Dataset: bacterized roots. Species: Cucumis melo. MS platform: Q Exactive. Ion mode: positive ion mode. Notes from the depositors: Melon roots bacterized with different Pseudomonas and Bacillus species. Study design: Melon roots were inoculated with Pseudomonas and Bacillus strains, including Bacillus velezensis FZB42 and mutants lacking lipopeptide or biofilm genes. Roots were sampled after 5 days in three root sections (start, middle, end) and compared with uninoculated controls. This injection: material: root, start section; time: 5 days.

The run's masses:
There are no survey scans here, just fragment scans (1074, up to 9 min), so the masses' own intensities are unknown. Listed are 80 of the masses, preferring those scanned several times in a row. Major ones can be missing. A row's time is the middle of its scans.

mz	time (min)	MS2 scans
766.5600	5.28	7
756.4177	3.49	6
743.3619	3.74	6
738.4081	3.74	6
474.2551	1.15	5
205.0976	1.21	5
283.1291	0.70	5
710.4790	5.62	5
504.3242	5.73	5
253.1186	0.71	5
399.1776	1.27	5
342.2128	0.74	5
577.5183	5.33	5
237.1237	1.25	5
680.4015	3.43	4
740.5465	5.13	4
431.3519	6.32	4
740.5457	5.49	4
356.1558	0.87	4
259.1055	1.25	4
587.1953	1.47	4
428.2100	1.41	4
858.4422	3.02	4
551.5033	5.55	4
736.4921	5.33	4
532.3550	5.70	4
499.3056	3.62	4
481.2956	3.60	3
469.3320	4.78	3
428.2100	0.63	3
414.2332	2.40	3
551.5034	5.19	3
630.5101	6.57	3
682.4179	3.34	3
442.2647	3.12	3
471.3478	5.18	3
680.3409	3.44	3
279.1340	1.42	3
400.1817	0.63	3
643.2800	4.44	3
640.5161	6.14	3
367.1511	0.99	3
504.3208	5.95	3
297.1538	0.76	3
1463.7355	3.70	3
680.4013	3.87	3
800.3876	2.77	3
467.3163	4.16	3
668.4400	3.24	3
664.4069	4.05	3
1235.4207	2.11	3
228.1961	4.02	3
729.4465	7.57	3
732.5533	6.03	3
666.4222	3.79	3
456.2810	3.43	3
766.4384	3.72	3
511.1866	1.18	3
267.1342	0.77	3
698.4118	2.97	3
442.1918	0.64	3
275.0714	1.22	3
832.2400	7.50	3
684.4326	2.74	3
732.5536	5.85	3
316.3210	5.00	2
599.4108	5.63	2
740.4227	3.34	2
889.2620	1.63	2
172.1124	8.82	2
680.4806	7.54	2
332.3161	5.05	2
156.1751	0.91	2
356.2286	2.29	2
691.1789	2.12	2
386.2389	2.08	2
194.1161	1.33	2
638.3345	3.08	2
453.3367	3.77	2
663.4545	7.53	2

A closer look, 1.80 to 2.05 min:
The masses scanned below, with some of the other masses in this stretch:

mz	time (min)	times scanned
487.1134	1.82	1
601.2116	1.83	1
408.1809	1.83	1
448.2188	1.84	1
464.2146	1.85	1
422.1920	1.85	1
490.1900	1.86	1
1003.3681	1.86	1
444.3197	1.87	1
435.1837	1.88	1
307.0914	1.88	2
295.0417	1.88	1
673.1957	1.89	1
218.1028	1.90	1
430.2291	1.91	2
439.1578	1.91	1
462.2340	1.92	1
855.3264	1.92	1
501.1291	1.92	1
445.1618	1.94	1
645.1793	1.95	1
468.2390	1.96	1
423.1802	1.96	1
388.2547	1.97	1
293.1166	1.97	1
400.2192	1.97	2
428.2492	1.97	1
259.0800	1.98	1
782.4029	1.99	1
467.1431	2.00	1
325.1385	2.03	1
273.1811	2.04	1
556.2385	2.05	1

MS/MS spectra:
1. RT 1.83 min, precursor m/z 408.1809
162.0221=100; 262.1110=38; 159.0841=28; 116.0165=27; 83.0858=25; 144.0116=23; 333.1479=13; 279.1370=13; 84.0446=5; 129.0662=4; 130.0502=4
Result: C16H30N3O7S+; most likely C16H29N3O7S as [M+H]+. No structure assigned. (p = 1.00). Likely class: Carboxylic acids and derivatives.
Fragment ions:
- 83.0858 = C6H11+
- 84.0446 = C4H6NO+
- 116.0165 = C4H6NOS+
- 144.0116 = C5H6NO2S+
- 159.0841 = C8H15OS+
- 162.0221 = C5H8NO3S+
- 262.1110 = C11H20NO4S+
- 279.1370 = C11H23N2O4S+
- 333.1479 = C14H25N2O5S+ loss of C2H5NO2

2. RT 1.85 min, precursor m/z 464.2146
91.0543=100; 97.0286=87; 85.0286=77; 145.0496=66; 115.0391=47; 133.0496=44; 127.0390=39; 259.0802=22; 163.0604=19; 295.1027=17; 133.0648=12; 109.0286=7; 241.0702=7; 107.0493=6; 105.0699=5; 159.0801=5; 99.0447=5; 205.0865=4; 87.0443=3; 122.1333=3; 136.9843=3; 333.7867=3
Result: C20H34NO11+; most likely C20H30O11 as [M+NH4]+. No structure assigned. (p = 0.97).
Fragment ions:
- 85.0286 = C4H5O2+
- 91.0543 = C7H7+
- 97.0286 = C5H5O2+
- 99.0447 = C5H7O2+
- 105.0699 = C8H9+
- 107.0493 = C7H7O+
- 109.0286 = C6H5O2+
- 115.0391 = C5H7O3+
- 127.0390 = C6H7O3+
- 133.0496 = C5H9O4+
- 133.0648 = C9H9O+
- 145.0496 = C6H9O4+
- 159.0801 = C11H11O+
- 163.0604 = C6H11O5+
- 241.0702 = C11H13O6+
- 259.0802 = C11H15O7+
- 295.1027 = C11H19O9+

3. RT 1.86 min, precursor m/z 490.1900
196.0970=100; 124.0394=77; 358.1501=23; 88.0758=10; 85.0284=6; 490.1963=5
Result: The ion is C21H32NO12+. (p = 0.99). Likely class: Pyridines and derivatives.
Fragment ions:
- 85.0284 = C4H5O2+
- 88.0758 = C4H10NO+
- 124.0394 = C6H6NO2+
- 196.0970 = C10H14NO3+
- 358.1501 = C16H24NO8+
- 490.1963 = precursor

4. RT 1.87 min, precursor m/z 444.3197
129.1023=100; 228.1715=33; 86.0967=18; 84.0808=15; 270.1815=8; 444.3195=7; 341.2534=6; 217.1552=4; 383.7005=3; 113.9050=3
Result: C21H42N5O5+; most likely C21H41N5O5 as [M+H]+. No structure assigned. (p = 0.99).
Fragment ions:
- 84.0808 = C5H10N+
- 86.0967 = C5H12N+
- 129.1023 = C6H13N2O+
- 217.1552 = C10H21N2O3+
- 228.1715 = C11H22N3O2+
- 270.1815 = C13H24N3O3+
- 341.2534 = C17H33N4O3+
- 444.3195 = precursor

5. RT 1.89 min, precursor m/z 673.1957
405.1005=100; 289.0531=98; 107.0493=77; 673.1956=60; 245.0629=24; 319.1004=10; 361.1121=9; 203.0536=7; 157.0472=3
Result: C27H38NaO18+; most likely C27H38O18 as [M+Na]+. No structure assigned. (p = 0.93).
Fragment ions:
- 107.0493 = C7H7O+
- 203.0536 = C6H12NaO6+
- 245.0629 = C8H14NaO7+
- 289.0531 = C9H14NaO9+
- 319.1004 = C11H20NaO9+
- 405.1005 = C14H22NaO12+
- 673.1956 = precursor

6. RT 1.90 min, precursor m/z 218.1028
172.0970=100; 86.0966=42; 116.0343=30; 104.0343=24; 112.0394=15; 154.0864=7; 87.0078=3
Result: C9H16NO5+; most likely C9H15NO5 as [M+H]+. No structure assigned. (p = 1.00). Likely class: Carboxylic acids and derivatives.
Fragment ions:
- 86.0966 = C5H12N+
- 104.0343 = C3H6NO3+
- 112.0394 = C5H6NO2+
- 116.0343 = C4H6NO3+
- 154.0864 = C8H12NO2+ loss of CH2O2 + H2O
- 172.0970 = C8H14NO3+ loss of CH2O2
Structure candidates for C9H15NO5 [M+H]+, most likely first:
- 2-[(2-carboxyacetyl)amino]-4-methylpentanoic acid, CC(C)CC(NC(=O)CC(=O)O)C(=O)O (in silico) 20%
- other 80%

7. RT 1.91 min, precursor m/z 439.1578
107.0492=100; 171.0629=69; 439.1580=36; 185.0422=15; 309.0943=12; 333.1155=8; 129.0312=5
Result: The ion is C19H28NaO10+. (p = 1.00). Likely class: Organooxygen compounds.
Fragment ions:
- 107.0492 = C7H7O+
- 129.0312 = C7H6NaO+
- 171.0629 = C6H12NaO4+
- 185.0422 = C6H10NaO5+
- 309.0943 = C13H18NaO7+
- 333.1155 = C12H22NaO9+
- 439.1580 = precursor

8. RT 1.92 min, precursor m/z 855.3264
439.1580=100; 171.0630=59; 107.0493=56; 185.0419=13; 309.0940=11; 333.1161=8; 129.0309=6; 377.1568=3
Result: The ion is C38H56NaO20+. (p = 0.96). Likely class: Organooxygen compounds.
Fragment ions:
- 107.0493 = C7H7O+
- 129.0309 = C7H6NaO+
- 171.0630 = C6H12NaO4+
- 185.0419 = C6H10NaO5+
- 309.0940 = C13H18NaO7+
- 333.1161 = C12H22NaO9+

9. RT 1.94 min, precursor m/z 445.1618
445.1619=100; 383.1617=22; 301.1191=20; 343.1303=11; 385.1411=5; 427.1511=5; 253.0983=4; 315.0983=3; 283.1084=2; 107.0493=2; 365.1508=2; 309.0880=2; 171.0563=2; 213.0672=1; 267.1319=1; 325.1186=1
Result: C17H30N2NaO8S+; most likely C17H30N2O8S as [M+Na]+. No structure assigned. This ion alone may not settle the call. (p = 0.92).
Fragment ions:
- 107.0493 = C7H7O+
- 253.0983 = C10H18N2NaO2S+
- 267.1319 = C11H20N2NaO4+
- 283.1084 = C11H20N2NaO3S+
- 309.0880 = C12H18N2NaO4S+
- 315.0983 = C11H20N2NaO5S+
- 343.1303 = C13H24N2NaO5S+
- 365.1508 = C16H26N2NaO4S+ loss of CH4O4
- 383.1617 = C16H28N2NaO5S+ loss of CH2O3
- 385.1411 = C15H26N2NaO6S+ loss of C2H4O2
- 427.1511 = C17H28N2NaO7S+ loss of H2O
- 445.1619 = precursor

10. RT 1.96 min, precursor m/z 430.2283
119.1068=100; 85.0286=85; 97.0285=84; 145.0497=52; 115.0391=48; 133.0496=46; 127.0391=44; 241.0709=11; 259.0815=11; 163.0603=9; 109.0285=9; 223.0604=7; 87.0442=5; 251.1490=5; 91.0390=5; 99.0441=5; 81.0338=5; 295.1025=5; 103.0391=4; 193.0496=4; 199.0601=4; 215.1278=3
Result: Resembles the [M+NH4]+ spectrum of 3-Hexenylvicianoside (CCC=CCCOC1OC(COC2OCC(O)C(O)C2O)C(O)C(O)C1O, m/z 412.2177); the precursor differs by +H2O. That gives C17H36NO11+. The scaffold is a hypothesis.
Fragment ions:
- 85.0286 = C4H5O2+
- 87.0442 = C4H7O2+
- 91.0390 = C3H7O3+
- 97.0285 = C5H5O2+
- 99.0441 = C5H7O2+
- 103.0391 = C4H7O3+
- 109.0285 = C6H5O2+
- 115.0391 = C5H7O3+
- 119.1068 = C6H15O2+
- 127.0391 = C6H7O3+
- 133.0496 = C5H9O4+
- 145.0497 = C6H9O4+
- 163.0603 = C6H11O5+
- 193.0496 = C10H9O4+
- 199.0601 = C9H11O5+
- 215.1278 = C11H19O4+
- 223.0604 = C11H11O5+
- 251.1490 = C11H23O6+

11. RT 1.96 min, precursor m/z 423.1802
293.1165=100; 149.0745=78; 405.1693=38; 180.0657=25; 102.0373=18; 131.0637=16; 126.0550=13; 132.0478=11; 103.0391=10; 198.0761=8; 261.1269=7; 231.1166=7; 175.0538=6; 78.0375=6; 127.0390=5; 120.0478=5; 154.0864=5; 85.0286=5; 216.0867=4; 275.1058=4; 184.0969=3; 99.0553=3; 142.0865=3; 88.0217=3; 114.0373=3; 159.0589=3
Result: Elutes with scan 9, and together they fit one molecule, C17H30N2O8S, as [M+Na]+ there and [M+H]+ here. That would make the ion C17H31N2O8S+.
Fragment ions:
- 78.0375 = C2H8NS+
- 85.0286 = C4H5O2+
- 102.0373 = C4H8NS+
- 103.0391 = C4H7O3+
- 120.0478 = C4H10NOS+
- 126.0550 = C6H8NO2+
- 127.0390 = C6H7O3+
- 131.0637 = C5H11N2S+
- 132.0478 = C5H10NOS+
- 149.0745 = C5H13N2OS+
- 154.0864 = C8H12NO2+
- 180.0657 = C9H10NO3+
- 198.0761 = C9H12NO4+
- 216.0867 = C9H14NO5+
- 231.1166 = C10H19N2O2S+
- 261.1269 = C11H21N2O3S+
- 293.1165 = C11H21N2O5S+
- 405.1693 = C17H29N2O7S+ loss of H2O
Structure candidates for C17H30N2O8S [M+H]+, most likely first:
- CC(C)(CO)C(O)C(=O)NCCC(=O)NCCSC(=O)CC(O)CCC(=O)O 11%
- CC(O)(CC(=O)O)CC(=O)SCCNC(=O)CCNC(=O)C(O)C(C)(C)CO (in silico) 5%
- other 84%

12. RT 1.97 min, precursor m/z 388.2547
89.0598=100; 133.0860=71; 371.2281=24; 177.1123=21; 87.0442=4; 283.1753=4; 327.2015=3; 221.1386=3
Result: Octaethylene glycol, OCCOCCOCCOCCOCCOCCOCCOCCO; C16H34O9, [M+NH4]+. No standard was run. (p = 0.91). Likely class: Organooxygen compounds.
Fragment ions:
- 87.0442 = C4H7O2+
- 89.0598 = C4H9O2+ (*CCOCCO)
- 133.0860 = C6H13O3+ (*CCOCCOCCO)
- 177.1123 = C8H17O4+ (*CCOCCOCCOCCO)
- 371.2281 = C16H35O9+ loss of NH3
Structure candidates for C16H34O9 [M+NH4]+, most likely first:
- Octaethylene glycol, OCCOCCOCCOCCOCCOCCOCCOCCO 91%
- other 9%

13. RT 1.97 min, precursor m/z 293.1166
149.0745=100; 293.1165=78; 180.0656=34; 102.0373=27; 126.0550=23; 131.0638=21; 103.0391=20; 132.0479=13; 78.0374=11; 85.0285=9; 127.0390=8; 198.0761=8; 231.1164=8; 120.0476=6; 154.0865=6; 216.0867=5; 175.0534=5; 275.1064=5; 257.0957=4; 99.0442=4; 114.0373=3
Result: The ion is C11H21N2O5S+. (p = 0.91).
Fragment ions:
- 78.0374 = C2H8NS+
- 85.0285 = C4H5O2+
- 99.0442 = C5H7O2+
- 102.0373 = C4H8NS+
- 103.0391 = C4H7O3+
- 120.0476 = C4H10NOS+
- 126.0550 = C6H8NO2+
- 127.0390 = C6H7O3+
- 131.0638 = C5H11N2S+
- 132.0479 = C5H10NOS+
- 149.0745 = C5H13N2OS+
- 154.0865 = C8H12NO2+
- 175.0534 = C6H11N2O2S+
- 180.0656 = C9H10NO3+
- 198.0761 = C9H12NO4+
- 216.0867 = C9H14NO5+ loss of C2H7NS
- 231.1164 = C10H19N2O2S+ loss of CH2O3
- 257.0957 = C11H17N2O3S+ loss of 2 H2O
- 275.1064 = C11H19N2O4S+ loss of H2O
- 293.1165 = precursor

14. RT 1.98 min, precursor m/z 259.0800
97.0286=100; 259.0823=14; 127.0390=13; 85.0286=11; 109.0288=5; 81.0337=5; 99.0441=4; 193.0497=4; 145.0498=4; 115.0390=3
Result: The ion is C11H15O7+. (p = 1.00).
Fragment ions:
- 81.0337 = C5H5O+
- 85.0286 = C4H5O2+
- 97.0286 = C5H5O2+
- 99.0441 = C5H7O2+
- 109.0288 = C6H5O2+
- 127.0390 = C6H7O3+
- 259.0823 = precursor
Structure candidates, most likely first:
- Ranunculin, O=C1C=CC(COC2OC(CO)C(O)C(O)C2O)O1 as [M+H-H2O]+ 19%
- O=CCC1OCC2OC3OC(CC=O)OC3C2O1 as [M+H]+ 9%
- Protoanemonin hydrate glucoside, CC1(OC2OC(CO)C(O)C(O)C2O)C=CC(=O)O1 as [M+H-H2O]+ 3%
- other 69%

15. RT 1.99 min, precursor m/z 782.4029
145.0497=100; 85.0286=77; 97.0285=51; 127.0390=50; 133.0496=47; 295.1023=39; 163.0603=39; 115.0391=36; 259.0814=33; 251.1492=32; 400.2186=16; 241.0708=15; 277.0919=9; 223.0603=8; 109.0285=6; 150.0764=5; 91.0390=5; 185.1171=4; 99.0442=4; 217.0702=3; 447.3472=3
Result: C32H64NO20+; most likely C16H30O10 as [2M+NH4]+. No structure assigned. (p = 0.91). Likely class: Fatty Acyls. This ion alone may not settle the call.
Fragment ions:
- 85.0286 = C4H5O2+
- 91.0390 = C3H7O3+
- 97.0285 = C5H5O2+
- 99.0442 = C5H7O2+
- 109.0285 = C6H5O2+
- 115.0391 = C5H7O3+
- 127.0390 = C6H7O3+
- 133.0496 = C5H9O4+
- 145.0497 = C6H9O4+
- 150.0764 = C5H12NO4+
- 163.0603 = C6H11O5+
- 185.1171 = C10H17O3+
- 223.0603 = C11H11O5+
- 241.0708 = C11H13O6+
- 251.1492 = C11H23O6+
- 259.0814 = C11H15O7+
- 277.0919 = C11H17O8+
- 295.1023 = C11H19O9+
- 400.2186 = C16H34NO10+

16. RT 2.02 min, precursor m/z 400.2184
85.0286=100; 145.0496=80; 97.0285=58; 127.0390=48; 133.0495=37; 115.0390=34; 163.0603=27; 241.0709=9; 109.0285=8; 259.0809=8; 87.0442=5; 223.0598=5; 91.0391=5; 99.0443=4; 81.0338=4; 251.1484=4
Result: Comes out with scan 15, and the two masses fit one molecule, C16H30O10, as [2M+NH4]+ there and [M+NH4]+ here. So this ion is probably C16H34NO10+.
Fragment ions:
- 85.0286 = C4H5O2+
- 87.0442 = C4H7O2+
- 91.0391 = C3H7O3+
- 97.0285 = C5H5O2+
- 99.0443 = C5H7O2+
- 109.0285 = C6H5O2+
- 115.0390 = C5H7O3+
- 127.0390 = C6H7O3+
- 133.0495 = C5H9O4+
- 145.0496 = C6H9O4+
- 163.0603 = C6H11O5+
Structure candidates for C16H30O10 [M+NH4]+, most likely first:
- CC(C)CCOC1OC(COC2OCC(O)C(O)C2O)C(O)C(O)C1O 13%
- CCCCCOC1OC(COC2OCC(O)C(O)C2O)C(O)C(O)C1O (in silico) 7%
- other 80%

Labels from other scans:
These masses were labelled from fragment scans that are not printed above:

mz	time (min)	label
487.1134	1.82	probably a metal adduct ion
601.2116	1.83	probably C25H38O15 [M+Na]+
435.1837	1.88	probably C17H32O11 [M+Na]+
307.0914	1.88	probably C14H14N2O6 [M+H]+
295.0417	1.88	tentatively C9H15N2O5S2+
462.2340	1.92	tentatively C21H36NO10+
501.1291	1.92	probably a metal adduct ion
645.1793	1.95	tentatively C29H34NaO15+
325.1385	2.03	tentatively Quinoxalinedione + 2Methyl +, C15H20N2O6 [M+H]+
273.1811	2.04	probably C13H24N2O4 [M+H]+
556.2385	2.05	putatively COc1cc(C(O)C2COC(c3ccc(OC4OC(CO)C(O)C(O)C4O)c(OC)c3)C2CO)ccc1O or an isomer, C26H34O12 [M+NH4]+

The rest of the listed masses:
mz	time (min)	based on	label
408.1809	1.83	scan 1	probably C16H29N3O7S [M+H]+
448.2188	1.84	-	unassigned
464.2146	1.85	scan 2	probably C20H30O11 [M+NH4]+
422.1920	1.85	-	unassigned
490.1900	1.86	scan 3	C21H32NO12+
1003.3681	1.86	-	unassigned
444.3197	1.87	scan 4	probably C21H41N5O5 [M+H]+
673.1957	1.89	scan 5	probably C27H38O18 [M+Na]+
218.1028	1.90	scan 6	probably C9H15NO5 [M+H]+
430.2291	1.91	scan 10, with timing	probably [M+NH4]+ of the molecule that gives 435.1837 (C17H32O11)
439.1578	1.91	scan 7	C19H28NaO10+
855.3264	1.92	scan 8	C38H56NaO20+
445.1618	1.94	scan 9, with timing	probably [M+Na]+ of the molecule that gives 423.1802 (C17H30N2O8S)
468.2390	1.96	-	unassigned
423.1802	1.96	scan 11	probably C17H30N2O8S [M+H]+
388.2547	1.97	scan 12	Octaethylene glycol, C16H34O9 [M+NH4]+, usually a lab contaminant
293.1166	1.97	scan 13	C11H21N2O5S+
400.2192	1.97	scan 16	probably C16H30O10 [M+NH4]+
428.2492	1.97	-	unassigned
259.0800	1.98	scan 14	C11H15O7+
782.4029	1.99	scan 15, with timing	probably [2M+NH4]+ of the molecule that gives 400.2192 (C16H30O10)
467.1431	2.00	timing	probably [M+2Na-H]+ of the molecule that gives 423.1802 (C17H30N2O8S)

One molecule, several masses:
- At 1.88 min, 2 masses probably come from one molecule, C17H32O11: 435.1837 [M+Na]+ and 430.2291 [M+NH4]+.
- At 1.96 min, 3 masses probably come from one molecule, C17H30N2O8S: 423.1802 [M+H]+, 445.1618 [M+Na]+ and 467.1431 [M+2Na-H]+.
- At 1.97 min, 2 masses probably come from one molecule, C16H30O10: 400.2192 [M+NH4]+ and 782.4029 [2M+NH4]+.